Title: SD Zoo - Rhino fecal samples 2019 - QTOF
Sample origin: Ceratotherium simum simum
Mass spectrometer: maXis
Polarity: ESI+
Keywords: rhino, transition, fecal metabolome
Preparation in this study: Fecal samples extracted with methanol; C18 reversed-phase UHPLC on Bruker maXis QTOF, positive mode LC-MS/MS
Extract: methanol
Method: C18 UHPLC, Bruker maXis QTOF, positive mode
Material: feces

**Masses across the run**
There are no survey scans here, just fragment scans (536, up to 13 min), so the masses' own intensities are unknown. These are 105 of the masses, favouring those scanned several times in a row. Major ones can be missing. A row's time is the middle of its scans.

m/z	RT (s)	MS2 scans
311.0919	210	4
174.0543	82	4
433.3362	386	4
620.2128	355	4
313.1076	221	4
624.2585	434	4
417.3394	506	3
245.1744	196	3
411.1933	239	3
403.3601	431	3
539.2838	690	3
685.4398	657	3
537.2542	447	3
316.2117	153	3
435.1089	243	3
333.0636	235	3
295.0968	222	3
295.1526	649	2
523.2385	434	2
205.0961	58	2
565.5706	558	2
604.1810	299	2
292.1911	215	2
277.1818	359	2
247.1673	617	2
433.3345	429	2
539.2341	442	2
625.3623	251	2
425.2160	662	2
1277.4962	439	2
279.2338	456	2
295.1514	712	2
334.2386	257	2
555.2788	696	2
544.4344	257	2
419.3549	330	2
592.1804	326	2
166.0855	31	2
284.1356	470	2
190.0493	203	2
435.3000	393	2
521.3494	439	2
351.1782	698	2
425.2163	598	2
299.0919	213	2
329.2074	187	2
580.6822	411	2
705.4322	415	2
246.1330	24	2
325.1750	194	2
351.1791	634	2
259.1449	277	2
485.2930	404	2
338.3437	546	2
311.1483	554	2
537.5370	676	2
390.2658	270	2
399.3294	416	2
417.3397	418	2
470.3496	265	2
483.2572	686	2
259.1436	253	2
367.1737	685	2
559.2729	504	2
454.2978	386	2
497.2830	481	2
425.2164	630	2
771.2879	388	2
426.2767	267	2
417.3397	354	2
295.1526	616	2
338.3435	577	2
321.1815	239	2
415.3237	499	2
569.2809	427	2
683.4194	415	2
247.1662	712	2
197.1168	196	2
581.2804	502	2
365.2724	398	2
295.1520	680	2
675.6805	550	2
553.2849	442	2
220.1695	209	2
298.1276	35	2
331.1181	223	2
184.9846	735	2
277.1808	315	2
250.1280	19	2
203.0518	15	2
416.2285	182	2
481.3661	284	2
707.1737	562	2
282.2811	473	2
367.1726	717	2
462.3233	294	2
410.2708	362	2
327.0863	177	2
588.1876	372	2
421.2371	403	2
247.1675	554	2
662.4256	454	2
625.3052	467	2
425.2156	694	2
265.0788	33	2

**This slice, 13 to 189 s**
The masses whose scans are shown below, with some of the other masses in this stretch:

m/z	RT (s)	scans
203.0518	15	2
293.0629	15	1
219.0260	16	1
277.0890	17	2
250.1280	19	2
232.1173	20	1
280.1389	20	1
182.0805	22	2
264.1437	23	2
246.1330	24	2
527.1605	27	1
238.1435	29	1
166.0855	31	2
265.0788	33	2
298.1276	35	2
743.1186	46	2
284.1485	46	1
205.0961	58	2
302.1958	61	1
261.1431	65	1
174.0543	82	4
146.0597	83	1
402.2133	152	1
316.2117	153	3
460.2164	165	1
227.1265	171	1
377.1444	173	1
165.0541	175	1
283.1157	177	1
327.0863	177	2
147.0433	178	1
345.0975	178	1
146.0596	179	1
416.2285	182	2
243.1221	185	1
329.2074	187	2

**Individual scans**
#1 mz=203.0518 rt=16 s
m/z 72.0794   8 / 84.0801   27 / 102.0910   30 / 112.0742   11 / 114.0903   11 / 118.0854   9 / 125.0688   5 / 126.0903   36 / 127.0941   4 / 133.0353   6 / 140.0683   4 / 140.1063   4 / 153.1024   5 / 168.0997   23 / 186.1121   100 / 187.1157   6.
Likely inorganic or metal-containing ion. This scan alone may not settle the call.

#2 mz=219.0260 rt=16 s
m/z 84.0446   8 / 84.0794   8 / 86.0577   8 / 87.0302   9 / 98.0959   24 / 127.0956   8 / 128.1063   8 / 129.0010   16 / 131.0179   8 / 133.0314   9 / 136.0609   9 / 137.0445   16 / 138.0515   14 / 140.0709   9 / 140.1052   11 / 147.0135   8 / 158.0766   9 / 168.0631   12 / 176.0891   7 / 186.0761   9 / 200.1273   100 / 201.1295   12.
Likely inorganic or metal-containing ion. This scan alone may not settle the call.

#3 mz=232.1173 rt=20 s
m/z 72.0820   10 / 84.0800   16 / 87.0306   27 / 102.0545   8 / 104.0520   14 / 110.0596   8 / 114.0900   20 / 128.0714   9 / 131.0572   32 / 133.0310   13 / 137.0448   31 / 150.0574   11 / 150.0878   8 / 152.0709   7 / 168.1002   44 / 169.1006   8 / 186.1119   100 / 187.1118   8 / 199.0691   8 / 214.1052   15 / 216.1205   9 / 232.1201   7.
The ion is C10H18NO5+. Class: Carboxylic acids and derivatives.
Peak formulas, by exact mass: m/z 214.1052 C10H16NO4+ (H2O lost); m/z 186.1119 C9H16NO3+ (CH2O2 lost); m/z 168.1002 C9H14NO2+ (CH2O2 + H2O lost); m/z 152.0709 C8H10NO2+; m/z 137.0448 C4H9O5+ (C6H9N lost); m/z 128.0714 C6H10NO2+ (C4H8O3 lost); m/z 114.0900 C6H12NO+ (C4H6O4 lost); m/z 110.0596 C6H8NO+ (C4H10O4 lost); m/z 102.0545 C4H8NO2+ (C6H10O3 lost); m/z 84.0800 C5H10N+ (C5H8O5 lost); m/z 72.0820 C4H10N+ (C6H8O5 lost)
Structure candidates for C10H19NO6 [M+H-H2O]+, most likely first: CC(C)C(NCC(=O)C(O)C(O)CO)C(=O)O: 14%; CC(C)C(NCC1(O)OCC(O)C1O)C(=O)O (in silico): 4%; something else: 82%

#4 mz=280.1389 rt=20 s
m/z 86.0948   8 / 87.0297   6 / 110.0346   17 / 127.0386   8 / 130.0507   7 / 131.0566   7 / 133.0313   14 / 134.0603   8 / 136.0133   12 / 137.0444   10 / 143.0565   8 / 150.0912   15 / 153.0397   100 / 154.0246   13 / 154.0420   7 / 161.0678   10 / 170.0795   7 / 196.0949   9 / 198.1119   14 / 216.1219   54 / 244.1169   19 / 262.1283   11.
Tentative composition C11H22NO7+.
Peak formulas, by exact mass: m/z 262.1283 C11H20NO6+ (H2O lost); m/z 244.1169 C11H18NO5+ (2 H2O lost); m/z 216.1219 C10H18NO4+ (CH2O2 + H2O lost); m/z 198.1119 C10H16NO3+; m/z 196.0949 C10H14NO3+; m/z 170.0795 C8H12NO3+; m/z 153.0397 C4H9O6+ (C7H13NO lost); m/z 150.0912 C9H12NO+; m/z 137.0444 C4H9O5+ (C7H13NO2 lost); m/z 134.0603 C8H8NO+; m/z 130.0507 C5H8NO3+ (C6H14O4 lost); m/z 127.0386 C6H7O3+; m/z 86.0948 C5H12N+ (C6H10O7 lost)
Structure candidates for C11H21NO7 [M+H]+, most likely first: CC(C)C(NCC(=O)C(O)C(O)C(O)CO)C(=O)O: 9%; N-(1-Deoxy-1-fructosyl)valine, CC(C)C(NCC1(O)OC(CO)C(O)C1O)C(=O)O: 8%; CC(C)C(NC(C=O)C(O)C(O)C(O)CO)C(=O)O: 6%; something else: 77%

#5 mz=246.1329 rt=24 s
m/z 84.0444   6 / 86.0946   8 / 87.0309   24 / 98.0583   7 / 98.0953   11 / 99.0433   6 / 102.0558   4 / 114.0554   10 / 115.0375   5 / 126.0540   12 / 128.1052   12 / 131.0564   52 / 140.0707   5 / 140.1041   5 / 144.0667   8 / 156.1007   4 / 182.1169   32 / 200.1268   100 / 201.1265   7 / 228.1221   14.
The ion is C11H20NO5+. Class: Carboxylic acids and derivatives.
Peak formulas, by exact mass: m/z 228.1221 C11H18NO4+ (H2O lost); m/z 200.1268 C10H18NO3+ (CH2O2 lost); m/z 182.1169 C10H16NO2+ (CH2O2 + H2O lost); m/z 156.1007 C8H14NO2+ (C3H6O3 lost); m/z 144.0667 C6H10NO3+ (C5H10O2 lost); m/z 140.0707 C7H10NO2+ (C4H10O3 lost); m/z 128.1052 C7H14NO+ (C4H6O4 lost); m/z 126.0540 C6H8NO2+ (C5H12O3 lost); m/z 115.0375 C5H7O3+ (C6H13NO2 lost); m/z 114.0554 C5H8NO2+ (C6H12O3 lost); m/z 102.0558 C4H8NO2+ (C7H12O3 lost); m/z 99.0433 C5H7O2+ (C6H13NO3 lost); m/z 98.0953 C6H12N+ (C5H8O5 lost); m/z 98.0583 C5H8NO+ (C6H12O4 lost); m/z 86.0946 C5H12N+ (C6H8O5 lost); m/z 84.0444 C4H6NO+ (C7H14O4 lost)
Structure candidates for C11H19NO5 [M+H]+, most likely first: CC(C)CC(C(=O)O)N1CC(O)CC1C(=O)O: 12%; something else: 88%

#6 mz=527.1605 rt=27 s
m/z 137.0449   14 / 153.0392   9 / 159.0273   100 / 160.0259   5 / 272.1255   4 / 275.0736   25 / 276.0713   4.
The ion is C20H24N8NaO8+.

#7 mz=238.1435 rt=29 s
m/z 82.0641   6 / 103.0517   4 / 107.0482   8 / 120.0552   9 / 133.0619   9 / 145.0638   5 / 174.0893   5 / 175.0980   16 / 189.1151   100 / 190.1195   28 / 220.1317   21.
Ion C13H20NO3+, likely [M+H]+ of C13H19NO3; structure open.
Peak formulas, by exact mass: m/z 220.1317 C13H18NO2+ (H2O lost); m/z 174.0893 C11H12NO+; m/z 145.0638 C10H9O+; m/z 107.0482 C7H7O+ (C6H13NO2 lost); m/z 82.0641 C5H8N+ (C8H12O3 lost)

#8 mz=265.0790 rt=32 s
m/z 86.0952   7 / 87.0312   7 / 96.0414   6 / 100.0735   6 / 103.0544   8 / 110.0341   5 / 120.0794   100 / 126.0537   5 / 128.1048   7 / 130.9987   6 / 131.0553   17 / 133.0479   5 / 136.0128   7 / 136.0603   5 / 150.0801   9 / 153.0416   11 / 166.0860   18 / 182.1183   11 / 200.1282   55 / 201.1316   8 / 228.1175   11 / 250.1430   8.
[M+Na]+ of C10H14N2O5, probably Thymidine, Cc1cn(C2CC(O)C(CO)O2)c(=O)[nH]c1=O. This ion alone may not settle the call.
Peak formulas, by exact mass: m/z 166.0860 C9H12NO2+ (CH2NNaO3 lost); m/z 136.0603 C4H10NO4+ (C6H4NNaO lost); m/z 133.0479 C5H9O4+ (C5H5N2NaO lost); m/z 130.9987 C4H3O5+ (C6H11N2Na lost); m/z 128.1048 C7H14NO+ (C3NNaO4 lost); m/z 103.0544 C8H7+ (C2H7N2NaO5 lost); m/z 100.0735 C5H10NO+ (C5H4NNaO4 lost); m/z 96.0414 C3H7NNaO+ (C7H7NO4 lost); m/z 86.0952 C5H12N+ (C5H2NNaO5 lost)

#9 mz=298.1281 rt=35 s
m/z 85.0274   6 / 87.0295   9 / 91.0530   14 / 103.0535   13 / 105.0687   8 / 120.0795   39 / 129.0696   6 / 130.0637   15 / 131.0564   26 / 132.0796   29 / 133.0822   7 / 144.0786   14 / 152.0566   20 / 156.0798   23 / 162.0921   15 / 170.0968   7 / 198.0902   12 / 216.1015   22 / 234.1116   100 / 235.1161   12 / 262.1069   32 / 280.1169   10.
Ion C14H20NO6+, likely [M+H]+ of C14H19NO6; structure open. Class: Carboxylic acids and derivatives.
Peak formulas, by exact mass: m/z 280.1169 C14H18NO5+ (H2O lost); m/z 262.1069 C14H16NO4+ (2 H2O lost); m/z 234.1116 C13H16NO3+ (CH2O2 + H2O lost); m/z 216.1015 C13H14NO2+; m/z 198.0902 C13H12NO+; m/z 170.0968 C12H12N+; m/z 162.0921 C10H12NO+ (C4H8O5 lost); m/z 156.0798 C11H10N+; m/z 152.0566 C4H10NO5+ (C10H10O lost); m/z 144.0786 C10H10N+ (C4H10O6 lost); m/z 132.0796 C9H10N+ (C5H10O6 lost); m/z 130.0637 C9H8N+ (C5H12O6 lost); m/z 129.0696 C10H9+ (C4H11NO6 lost); m/z 120.0795 C8H10N+ (C6H10O6 lost); m/z 105.0687 C8H9+ (C6H11NO6 lost); m/z 103.0535 C8H7+ (C6H13NO6 lost); m/z 91.0530 C7H7+; m/z 85.0274 C4H5O2+
Structure candidates for C14H19NO6 [M+H]+, most likely first: O=C(O)C(Cc1ccccc1)NCC1(O)OCC(O)C1O: 28%; O=CC(NC(Cc1ccccc1)C(=O)O)C(O)C(O)CO (in silico): 5%; O=C(O)C(Cc1ccccc1)N=CC(O)C(O)C(O)CO (in silico): 3%; something else: 64%

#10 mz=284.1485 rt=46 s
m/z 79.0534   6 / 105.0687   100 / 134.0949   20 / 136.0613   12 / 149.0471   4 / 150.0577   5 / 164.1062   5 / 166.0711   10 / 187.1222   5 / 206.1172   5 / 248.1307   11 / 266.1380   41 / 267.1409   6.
Ion C14H22NO5+, likely [M+H]+ of C14H21NO5; structure open.
Peak formulas, by exact mass: m/z 266.1380 C14H20NO4+ (H2O lost); m/z 206.1172 C12H16NO2+ (C2H6O3 lost); m/z 166.0711 C5H12NO5+ (C9H10 lost); m/z 164.1062 C10H14NO+ (C4H8O4 lost); m/z 136.0613 C4H10NO4+ (C10H12O lost); m/z 134.0949 C9H12N+ (C5H10O5 lost); m/z 105.0687 C8H9+ (C6H13NO5 lost); m/z 79.0534 C6H7+
Structure candidates for C14H21NO5 [M+H]+, most likely first: 3,4,5,6-tetrahydroxy-2-(2-phenylethylamino)hexanal, O=CC(NCCc1ccccc1)C(O)C(O)C(O)CO: 14%; OCC1OC(O)(CNCCc2ccccc2)C(O)C1O (in silico): 5%; OC1COC(O)(CNCCc2ccccc2)C(O)C1O (in silico): 5%; OCC1(O)OC(CNCCc2ccccc2)C(O)C1O: 3%; something else: 73%

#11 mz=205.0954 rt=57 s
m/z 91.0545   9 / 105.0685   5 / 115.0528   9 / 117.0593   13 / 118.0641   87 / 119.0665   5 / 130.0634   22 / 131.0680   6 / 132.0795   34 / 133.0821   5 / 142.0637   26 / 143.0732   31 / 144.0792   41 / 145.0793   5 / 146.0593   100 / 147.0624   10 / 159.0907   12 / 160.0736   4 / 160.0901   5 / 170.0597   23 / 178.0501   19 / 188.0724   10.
[M+H]+ of C11H12N2O2, probably Tryptophan, NC(Cc1c[nH]c2ccccc12)C(=O)O. Class: Indoles and derivatives.
Peak formulas, by exact mass: m/z 170.0597 C11H8NO+ (H2O + NH3 lost); m/z 160.0736 C10H10NO+ (CH3NO lost); m/z 159.0907 C10H11N2+ tryptophan immonium; m/z 146.0593 C9H8NO+ (C2H5NO lost); m/z 144.0792 C10H10N+ (CH3NO2 lost); m/z 142.0637 C10H8N+ (CH5NO2 lost); m/z 132.0795 C9H10N+ (C2H3NO2 lost); m/z 130.0634 C9H8N+ indolylmethyl (quinolinium); m/z 118.0641 C8H8N+ (C3H5NO2 lost); m/z 115.0528 C9H7+ (C2H6N2O2 lost); m/z 105.0685 C8H9+ (C3H4N2O2 lost); m/z 91.0545 C7H7+ (C4H6N2O2 lost)
Structure candidates for C11H12N2O2 [M+H]+, most likely first: Tryptophan, NC(Cc1c[nH]c2ccccc12)C(=O)O: 71%; something else: 29%

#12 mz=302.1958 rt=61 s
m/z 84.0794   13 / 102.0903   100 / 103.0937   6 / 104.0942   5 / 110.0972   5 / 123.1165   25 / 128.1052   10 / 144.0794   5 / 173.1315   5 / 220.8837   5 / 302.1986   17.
[M+H]+ of C15H27NO5; best candidate, uncertain: CC1(C)CC(OC(=O)CCC(=O)O)CC(C)(C)N1CCO.
Peak formulas, by exact mass: m/z 173.1315 C13H17+; m/z 144.0794 C10H10N+; m/z 128.1052 C7H14NO+ (C8H14O4 lost); m/z 123.1165 C9H15+ (C6H13NO5 lost); m/z 110.0972 C7H12N+ (C8H16O5 lost); m/z 102.0903 C5H12NO+; m/z 84.0794 C5H10N+
Structure candidates for C15H27NO5 [M+H]+, most likely first: CC1(C)CC(OC(=O)CCC(=O)O)CC(C)(C)N1CCO: 64%; CC1(C)CC(O)CC(C)(C)N1CCOC(=O)CCC(=O)O: 5%; CCON1C(C)(C)CC(OC(=O)CCC(=O)O)CC1(C)C: 4%; CC(O)N1C(C)(C)CC(OC(=O)CCC(=O)O)CC1(C)C: 3%; something else: 24%

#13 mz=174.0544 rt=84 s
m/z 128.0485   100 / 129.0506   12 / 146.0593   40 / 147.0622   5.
[M+H]+ of C10H7NO2; best candidate, uncertain: 2-quinolinecarboxylic acid, O=C(O)c1ccc2ccccc2n1.
Peak formulas, by exact mass: m/z 146.0593 C9H8NO+ (CO lost); m/z 128.0485 C9H6N+ (CH2O2 lost)
Structure candidates for C10H7NO2 [M+H]+, most likely first: 2-quinolinecarboxylic acid, O=C(O)c1ccc2ccccc2n1: 64%; something else: 36%

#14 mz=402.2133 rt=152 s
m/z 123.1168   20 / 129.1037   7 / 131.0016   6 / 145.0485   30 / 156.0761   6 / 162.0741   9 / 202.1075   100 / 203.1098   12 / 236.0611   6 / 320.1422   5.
Ion C19H32NO8+, likely [M+H]+ of C19H31NO8; structure open.
Peak formulas, by exact mass: m/z 202.1075 C9H16NO4+; m/z 162.0741 C6H12NO4+; m/z 145.0485 C6H9O4+; m/z 123.1168 C9H15+
Structure candidates for C19H31NO8 [M+H]+, most likely first: CC1(C)CC(OC(=O)CCC(=O)O)CC(C)(C)N1CCOC(=O)CCC(=O)O (in silico): 22%; something else: 78%

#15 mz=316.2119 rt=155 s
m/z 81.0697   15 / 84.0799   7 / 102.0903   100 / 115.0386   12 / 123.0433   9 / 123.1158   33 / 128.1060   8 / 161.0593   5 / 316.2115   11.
Ion C16H30NO5+, likely [M+H]+ of C16H29NO5; structure open.
Peak formulas, by exact mass: m/z 316.2115 C16H30NO5+ precursor; m/z 161.0593 C10H9O2+; m/z 128.1060 C7H14NO+ (C9H16O4 lost); m/z 123.1158 C9H15+ (C7H15NO5 lost); m/z 123.0433 C7H7O2+; m/z 115.0386 C5H7O3+; m/z 102.0903 C5H12NO+; m/z 84.0799 C5H10N+; m/z 81.0697 C6H9+
Structure candidates for C16H29NO5 [M+H]+, most likely first: COC(=O)CCC(=O)OCCN1C(C)(C)CC(O)CC1(C)C: 11%; CC1(C)CC(OC(=O)CCCC(=O)O)CC(C)(C)N1CCO (in silico): 3%; COC(=O)CCC(=O)OC1CC(C)(C)N(CCO)C(C)(C)C1 (in silico): 3%; something else: 83%

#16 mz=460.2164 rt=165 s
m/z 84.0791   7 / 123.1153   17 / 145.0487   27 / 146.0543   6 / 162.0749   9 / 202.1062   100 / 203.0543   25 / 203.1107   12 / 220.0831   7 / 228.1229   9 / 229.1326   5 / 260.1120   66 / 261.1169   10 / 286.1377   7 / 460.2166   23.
Tentative composition C21H34NO10+.
Peak formulas, by exact mass: m/z 460.2166 C21H34NO10+ precursor; m/z 260.1120 C11H18NO6+; m/z 228.1229 C11H18NO4+; m/z 220.0831 C8H14NO6+; m/z 203.0543 C8H11O6+; m/z 202.1062 C9H16NO4+; m/z 162.0749 C6H12NO4+; m/z 145.0487 C6H9O4+; m/z 123.1153 C9H15+; m/z 84.0791 C5H10N+
Structure candidates for C21H33NO10 [M+H]+, most likely first: CC1(C)CC(OC(=O)CCC(=O)O)CC(C)(C)N1CCOC(=O)CCC(=O)OCC(=O)O (in silico): 11%; something else: 89%

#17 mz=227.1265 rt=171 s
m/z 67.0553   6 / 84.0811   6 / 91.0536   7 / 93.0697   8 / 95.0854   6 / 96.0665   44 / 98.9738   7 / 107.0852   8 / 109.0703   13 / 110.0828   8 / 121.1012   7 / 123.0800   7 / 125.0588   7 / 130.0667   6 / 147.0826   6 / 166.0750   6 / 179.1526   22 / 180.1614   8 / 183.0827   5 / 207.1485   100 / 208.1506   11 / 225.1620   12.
Tentative composition C12H19O4+. This scan alone may not settle the call. Some main peaks are unassigned, so the spectrum may be mixed.

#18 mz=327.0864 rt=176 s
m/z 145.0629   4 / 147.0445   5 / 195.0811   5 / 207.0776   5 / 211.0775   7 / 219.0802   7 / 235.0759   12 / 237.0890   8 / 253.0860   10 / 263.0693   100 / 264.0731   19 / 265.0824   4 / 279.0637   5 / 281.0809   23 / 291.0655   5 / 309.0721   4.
Ion C18H15O6+, likely [M+H]+ of C18H14O6; structure open.
Peak formulas, by exact mass: m/z 309.0721 C18H13O5+ (H2O lost); m/z 291.0655 C18H11O4+ (2 H2O lost); m/z 281.0809 C17H13O4+ (CH2O2 lost); m/z 279.0637 C17H11O4+ (CH4O2 lost); m/z 265.0824 C17H13O3+ (CH2O3 lost); m/z 263.0693 C17H11O3+ (CH2O2 + H2O lost); m/z 253.0860 C16H13O3+ (C2H2O3 lost); m/z 237.0890 C16H13O2+ (C2H2O4 lost); m/z 235.0759 C16H11O2+ (C2H4O4 lost); m/z 219.0802 C16H11O+ (C2H4O5 lost); m/z 207.0776 C15H11O+ (C3H4O5 lost); m/z 195.0811 C14H11O+ (C4H4O5 lost); m/z 147.0445 C9H7O2+ (C9H8O4 lost); m/z 145.0629 C10H9O+ (C8H6O5 lost)

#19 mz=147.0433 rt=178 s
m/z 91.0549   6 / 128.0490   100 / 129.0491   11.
Tentative composition C9H7O2+. This ion alone may not settle the call. Some main peaks are unassigned, so the spectrum may be mixed.

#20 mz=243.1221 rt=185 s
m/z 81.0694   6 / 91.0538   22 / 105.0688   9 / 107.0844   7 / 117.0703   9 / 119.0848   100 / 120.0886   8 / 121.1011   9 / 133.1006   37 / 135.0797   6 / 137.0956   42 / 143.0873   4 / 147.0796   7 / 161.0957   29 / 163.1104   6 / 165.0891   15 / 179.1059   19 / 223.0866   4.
Ion C12H19O5+, likely [M+H]+ of C12H18O5; structure open.
Peak formulas, by exact mass: m/z 179.1059 C11H15O2+ (CH2O2 + H2O lost); m/z 165.0891 C10H13O2+ (C2H6O3 lost); m/z 163.1104 C11H15O+ (CH4O4 lost); m/z 161.0957 C11H13O+; m/z 147.0796 C10H11O+; m/z 137.0956 C9H13O+ (C3H6O4 lost); m/z 135.0797 C9H11O+ (C3H8O4 lost); m/z 133.1006 C10H13+ (C2H6O5 lost); m/z 121.1011 C9H13+ (C3H6O5 lost); m/z 119.0848 C9H11+ (C3H8O5 lost); m/z 117.0703 C9H9+; m/z 107.0844 C8H11+ (C4H8O5 lost); m/z 105.0688 C8H9+ (C4H10O5 lost); m/z 91.0538 C7H7+ (C5H12O5 lost); m/z 81.0694 C6H9+ (C6H10O5 lost)

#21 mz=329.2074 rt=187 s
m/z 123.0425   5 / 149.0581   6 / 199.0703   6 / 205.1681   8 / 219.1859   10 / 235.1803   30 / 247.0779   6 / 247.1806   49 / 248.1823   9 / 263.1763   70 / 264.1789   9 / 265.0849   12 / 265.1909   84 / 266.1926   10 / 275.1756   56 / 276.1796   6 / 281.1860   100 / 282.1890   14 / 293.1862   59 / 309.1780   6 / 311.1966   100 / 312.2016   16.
Tentative composition C16H29N2O5+.
Peak formulas, by exact mass: m/z 311.1966 C16H27N2O4+ (H2O lost); m/z 293.1862 C16H25N2O3+ (2 H2O lost); m/z 281.1860 C15H25N2O3+ (CH4O2 lost); m/z 275.1756 C16H23N2O2+ (3 H2O lost); m/z 265.1909 C15H25N2O2+ (CH2O2 + H2O lost); m/z 263.1763 C15H23N2O2+; m/z 247.1806 C15H23N2O+; m/z 235.1803 C14H23N2O+ (C2H6O4 lost); m/z 219.1859 C14H23N2+ (C2H6O5 lost); m/z 205.1681 C13H21N2+ (C3H8O5 lost); m/z 199.0703 C8H11N2O4+ (C8H18O lost); m/z 149.0581 C9H9O2+; m/z 123.0425 C7H7O2+

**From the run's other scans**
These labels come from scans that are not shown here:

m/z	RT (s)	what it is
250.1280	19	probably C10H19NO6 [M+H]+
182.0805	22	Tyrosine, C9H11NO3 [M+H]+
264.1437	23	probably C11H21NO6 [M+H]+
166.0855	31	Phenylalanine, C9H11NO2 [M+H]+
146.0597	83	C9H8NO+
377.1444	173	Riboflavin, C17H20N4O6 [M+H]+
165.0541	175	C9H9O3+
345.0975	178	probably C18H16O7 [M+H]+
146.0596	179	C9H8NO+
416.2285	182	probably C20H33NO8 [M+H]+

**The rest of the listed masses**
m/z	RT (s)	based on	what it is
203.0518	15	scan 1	probably an inorganic or metal-containing ion
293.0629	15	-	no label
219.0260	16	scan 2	probably an inorganic or metal-containing ion
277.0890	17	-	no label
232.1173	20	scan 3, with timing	probably [M+H-H2O]+ of the molecule that gives 250.1280 (C10H19NO6)
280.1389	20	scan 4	tentatively C11H22NO7+
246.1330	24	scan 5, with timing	probably [M+H-H2O]+ of the molecule that gives 264.1437 (C11H21NO6)
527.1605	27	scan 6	C20H24N8NaO8+
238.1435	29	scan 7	probably C13H19NO3 [M+H]+
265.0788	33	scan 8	likely Thymidine, C10H14N2O5 [M+Na]+
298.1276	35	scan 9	probably C14H19NO6 [M+H]+
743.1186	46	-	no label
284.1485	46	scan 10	probably C14H21NO5 [M+H]+
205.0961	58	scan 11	likely Tryptophan, C11H12N2O2 [M+H]+
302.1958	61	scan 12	tentatively CC1(C)CC(OC(=O)CCC(=O)O)CC(C)(C)N1CCO, C15H27NO5 [M+H]+, usually a lab contaminant
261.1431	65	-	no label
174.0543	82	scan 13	tentatively 2-quinolinecarboxylic acid, C10H7NO2 [M+H]+
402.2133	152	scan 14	probably C19H31NO8 [M+H]+
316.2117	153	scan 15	probably C16H29NO5 [M+H]+
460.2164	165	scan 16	tentatively C21H34NO10+
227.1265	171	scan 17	tentatively C12H19O4+ (the spectrum may be mixed)
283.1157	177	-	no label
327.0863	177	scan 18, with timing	probably [M+H-H2O]+ of the molecule that gives 345.0975 (C18H16O7)
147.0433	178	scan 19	tentatively C9H7O2+ (the spectrum may be mixed)
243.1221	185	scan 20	probably C12H18O5 [M+H]+
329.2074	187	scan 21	tentatively C16H29N2O5+

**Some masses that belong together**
- At 19 s, 2 masses probably come from one molecule, C10H19NO6: 250.1280 [M+H]+ and 232.1173 [M+H-H2O]+.
- At 23 s, 2 masses probably come from one molecule, C11H21NO6: 264.1437 [M+H]+ and 246.1330 [M+H-H2O]+.
- At 178 s, 2 masses probably come from one molecule, C18H16O7: 345.0975 [M+H]+ and 327.0863 [M+H-H2O]+.